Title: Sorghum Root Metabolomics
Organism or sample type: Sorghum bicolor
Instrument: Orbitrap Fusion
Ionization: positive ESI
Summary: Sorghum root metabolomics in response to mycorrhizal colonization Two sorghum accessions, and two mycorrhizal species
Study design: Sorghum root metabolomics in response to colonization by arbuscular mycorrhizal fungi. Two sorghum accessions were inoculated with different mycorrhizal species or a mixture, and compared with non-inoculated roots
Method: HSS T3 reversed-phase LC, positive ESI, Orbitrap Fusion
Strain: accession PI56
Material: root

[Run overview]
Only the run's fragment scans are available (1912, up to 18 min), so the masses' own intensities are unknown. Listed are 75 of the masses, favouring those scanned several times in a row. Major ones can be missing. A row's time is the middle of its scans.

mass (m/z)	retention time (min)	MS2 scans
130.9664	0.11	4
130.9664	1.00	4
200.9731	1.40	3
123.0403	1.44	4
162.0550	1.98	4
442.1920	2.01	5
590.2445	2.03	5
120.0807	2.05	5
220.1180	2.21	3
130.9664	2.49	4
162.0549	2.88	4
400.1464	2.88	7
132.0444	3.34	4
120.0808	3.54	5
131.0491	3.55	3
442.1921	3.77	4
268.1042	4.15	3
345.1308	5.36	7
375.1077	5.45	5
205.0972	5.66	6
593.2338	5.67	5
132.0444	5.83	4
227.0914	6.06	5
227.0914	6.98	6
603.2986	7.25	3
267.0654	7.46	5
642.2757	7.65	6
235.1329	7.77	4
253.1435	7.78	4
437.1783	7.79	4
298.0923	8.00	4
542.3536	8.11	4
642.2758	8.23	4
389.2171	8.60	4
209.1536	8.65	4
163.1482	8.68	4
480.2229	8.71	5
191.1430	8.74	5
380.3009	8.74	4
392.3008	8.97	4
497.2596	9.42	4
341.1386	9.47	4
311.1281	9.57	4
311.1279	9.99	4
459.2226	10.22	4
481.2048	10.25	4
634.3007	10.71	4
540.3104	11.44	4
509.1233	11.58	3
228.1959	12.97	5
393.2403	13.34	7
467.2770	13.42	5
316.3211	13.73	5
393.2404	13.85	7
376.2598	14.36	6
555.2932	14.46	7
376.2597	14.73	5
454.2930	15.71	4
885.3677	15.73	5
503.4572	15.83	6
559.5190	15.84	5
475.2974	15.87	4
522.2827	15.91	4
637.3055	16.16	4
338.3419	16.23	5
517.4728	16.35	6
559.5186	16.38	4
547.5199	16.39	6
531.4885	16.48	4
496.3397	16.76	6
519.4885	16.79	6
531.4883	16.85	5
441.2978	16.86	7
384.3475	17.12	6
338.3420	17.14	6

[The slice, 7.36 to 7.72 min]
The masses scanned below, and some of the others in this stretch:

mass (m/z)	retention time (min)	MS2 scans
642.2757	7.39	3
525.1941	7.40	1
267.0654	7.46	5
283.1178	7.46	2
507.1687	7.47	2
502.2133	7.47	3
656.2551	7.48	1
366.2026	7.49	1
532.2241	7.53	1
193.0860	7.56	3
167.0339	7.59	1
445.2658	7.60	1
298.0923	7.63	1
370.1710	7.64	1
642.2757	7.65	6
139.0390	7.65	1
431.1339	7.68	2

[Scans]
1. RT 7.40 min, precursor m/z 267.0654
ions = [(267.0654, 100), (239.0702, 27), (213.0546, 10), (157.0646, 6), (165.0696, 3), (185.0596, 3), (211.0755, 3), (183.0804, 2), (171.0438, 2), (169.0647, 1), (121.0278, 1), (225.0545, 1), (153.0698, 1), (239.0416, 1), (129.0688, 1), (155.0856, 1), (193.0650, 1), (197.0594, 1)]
Mass differences fit CO to 239.0702. Likely formula C16H10O4 ([M+H]+, ion C16H11O4+).

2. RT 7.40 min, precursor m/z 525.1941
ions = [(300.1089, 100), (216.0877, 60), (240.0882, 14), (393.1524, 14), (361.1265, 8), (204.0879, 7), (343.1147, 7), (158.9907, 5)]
Tentatively COC(=O)NC(C(=O)OC)C(O)Cc1c(C)nc2n(C)c3c(ncn3C3OC(CO)C(O)C3O)c(=O)n12 (C21H28N6O10, [M+H]+).
Candidates for C21H28N6O10 [M+H]+, with the chance of each: COC(=O)NC(C(=O)OC)C(O)Cc1c(C)nc2n(C)c3c(ncn3C3OC(CO)C(O)C3O)c(=O)n12, p=0.56; something else, p=0.44

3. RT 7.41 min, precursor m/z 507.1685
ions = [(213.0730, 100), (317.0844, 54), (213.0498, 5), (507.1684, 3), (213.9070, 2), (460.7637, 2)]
Likely formula C19H32O14 ([M+Na]+, ion C19H32NaO14+). A better scan would help confirm this.

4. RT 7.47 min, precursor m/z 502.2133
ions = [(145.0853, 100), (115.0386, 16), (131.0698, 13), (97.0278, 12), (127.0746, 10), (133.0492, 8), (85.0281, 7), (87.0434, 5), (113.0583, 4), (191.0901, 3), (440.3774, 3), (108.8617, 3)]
Appears at about the same time as scan 3, and the two masses fit one molecule, C19H32O14, as [M+Na]+ there and [M+NH4]+ here. That would make the ion C19H36NO14+.

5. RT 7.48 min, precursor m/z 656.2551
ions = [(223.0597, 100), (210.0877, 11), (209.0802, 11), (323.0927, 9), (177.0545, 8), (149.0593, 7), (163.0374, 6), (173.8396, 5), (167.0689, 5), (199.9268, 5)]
Tentative composition C30H42NO15+.

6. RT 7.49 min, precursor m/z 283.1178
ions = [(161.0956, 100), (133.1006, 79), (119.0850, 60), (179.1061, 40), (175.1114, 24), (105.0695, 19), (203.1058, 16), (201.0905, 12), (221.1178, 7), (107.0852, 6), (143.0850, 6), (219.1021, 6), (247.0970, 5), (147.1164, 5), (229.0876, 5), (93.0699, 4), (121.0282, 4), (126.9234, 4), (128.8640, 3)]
Assigned ions: 179.1061 C11H15O2+, 161.0956 C11H13O+, 133.1006 C10H13+, 119.0850 C9H11+. Ion formula C14H19O6+; adduct and structure open.

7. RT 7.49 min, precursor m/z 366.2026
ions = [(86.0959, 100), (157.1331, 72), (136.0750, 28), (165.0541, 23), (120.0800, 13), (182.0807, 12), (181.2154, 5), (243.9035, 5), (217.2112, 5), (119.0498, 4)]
Likely formula C18H27N3O5 ([M+H]+, ion C18H28N3O5+). Class: Polypeptides.
Candidates for C18H27N3O5 [M+H]+, with the chance of each: Ile-Ala-Tyr, CCC(C)C(N)C(=O)NC(C)C(=O)NC(Cc1ccc(O)cc1)C(=O)O, p=0.17; Ala-Ile-Tyr, CCC(C)C(NC(=O)C(C)N)C(=O)NC(Cc1ccc(O)cc1)C(=O)O, p=0.10; Leu-Ala-Tyr, CC(C)CC(N)C(=O)NC(C)C(=O)NC(Cc1ccc(O)cc1)C(=O)O, p=0.06; something else, p=0.67

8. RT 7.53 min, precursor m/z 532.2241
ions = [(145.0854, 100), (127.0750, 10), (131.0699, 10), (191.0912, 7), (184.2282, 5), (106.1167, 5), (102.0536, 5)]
Peaks explained: 191.0912 C8H15O5+, 145.0854 C7H13O3+, 131.0699 C6H11O3+, 127.0750 C7H11O2+. Likely formula C20H34O15 ([M+NH4]+, ion C20H38NO15+).

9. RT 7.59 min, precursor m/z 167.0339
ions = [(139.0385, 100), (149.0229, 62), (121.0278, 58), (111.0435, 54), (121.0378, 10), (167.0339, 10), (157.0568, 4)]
Ion formula C8H7O4+; adduct and structure open.

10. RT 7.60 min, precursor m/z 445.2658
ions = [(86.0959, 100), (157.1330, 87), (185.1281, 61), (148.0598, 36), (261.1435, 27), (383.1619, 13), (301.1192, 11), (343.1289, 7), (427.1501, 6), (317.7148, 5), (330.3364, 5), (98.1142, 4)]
Likely formula C20H36N4O7 ([M+H]+, ion C20H37N4O7+).

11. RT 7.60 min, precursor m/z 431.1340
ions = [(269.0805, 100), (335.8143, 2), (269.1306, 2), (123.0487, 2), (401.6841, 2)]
Mass differences fit C6H10O5 to 269.0805. Tentative composition C22H23O9+.

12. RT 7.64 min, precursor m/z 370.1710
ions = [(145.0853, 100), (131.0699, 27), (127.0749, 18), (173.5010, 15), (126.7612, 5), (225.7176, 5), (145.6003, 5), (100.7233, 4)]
Peaks explained: 145.0853 C7H13O3+, 131.0699 C6H11O3+, 127.0749 C7H11O2+. Tentative composition C14H28NO10+.

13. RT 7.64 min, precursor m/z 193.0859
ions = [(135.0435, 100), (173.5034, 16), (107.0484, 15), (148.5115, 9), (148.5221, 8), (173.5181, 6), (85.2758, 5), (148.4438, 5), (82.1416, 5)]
Fragments: 135.0435 C8H7O2+, 107.0484 C7H7O+. Ion formula C11H13O3+; adduct and structure open.
Candidates for C11H12O3 [M+H]+, with the chance of each: Piperonyl acetone, CC(=O)CCc1ccc2c(c1)OCO2, p=0.23; 2,2-dimethyl-4H-1,3-benzodioxine-6-carbaldehyde, CC1(C)OCc2cc(C=O)ccc2O1, p=0.04; something else, p=0.73

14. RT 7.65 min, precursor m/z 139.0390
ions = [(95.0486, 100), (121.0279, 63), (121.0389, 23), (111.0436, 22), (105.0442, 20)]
Fragment formulas: 121.0279 C7H5O2+, 111.0436 C6H7O2+, 95.0486 C6H7O+. Ion formula C7H7O3+; adduct and structure open.

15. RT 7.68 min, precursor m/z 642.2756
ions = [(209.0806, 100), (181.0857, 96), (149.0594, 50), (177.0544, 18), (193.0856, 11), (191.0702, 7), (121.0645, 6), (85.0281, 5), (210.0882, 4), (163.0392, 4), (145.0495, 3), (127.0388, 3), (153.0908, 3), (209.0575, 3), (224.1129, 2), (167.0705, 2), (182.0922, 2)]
Likely formula C30H40O14 ([M+NH4]+, ion C30H44NO14+).

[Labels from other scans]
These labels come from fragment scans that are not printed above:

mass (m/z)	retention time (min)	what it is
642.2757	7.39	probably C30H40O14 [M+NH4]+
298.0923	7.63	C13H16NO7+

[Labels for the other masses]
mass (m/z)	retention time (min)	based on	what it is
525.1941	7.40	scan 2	tentatively COC(=O)NC(C(=O)OC)C(O)Cc1c(C)nc2n(C)c3c(ncn3C3OC(CO)C(O)C3O)c(=O)n12, C21H28N6O10 [M+H]+
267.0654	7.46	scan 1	probably C16H10O4 [M+H]+
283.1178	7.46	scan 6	C14H19O6+
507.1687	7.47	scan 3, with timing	probably [M+Na]+ of the molecule that gives 502.2133 (C19H32O14)
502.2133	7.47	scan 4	probably C19H32O14 [M+NH4]+
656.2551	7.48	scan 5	tentatively C30H42NO15+
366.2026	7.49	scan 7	probably C18H27N3O5 [M+H]+
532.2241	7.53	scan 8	probably C20H34O15 [M+NH4]+
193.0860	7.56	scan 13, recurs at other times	C11H13O3+ (perhaps background, or a peak's tail)
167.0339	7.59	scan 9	C8H7O4+
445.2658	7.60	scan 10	probably C20H36N4O7 [M+H]+
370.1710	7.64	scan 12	tentatively C14H28NO10+
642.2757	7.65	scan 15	probably C30H40O14 [M+NH4]+
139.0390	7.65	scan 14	C7H7O3+
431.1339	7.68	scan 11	tentatively C22H23O9+

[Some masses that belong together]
- At 7.47 min, 2 masses probably come from one molecule, C19H32O14: 502.2133 [M+NH4]+ and 507.1687 [M+Na]+.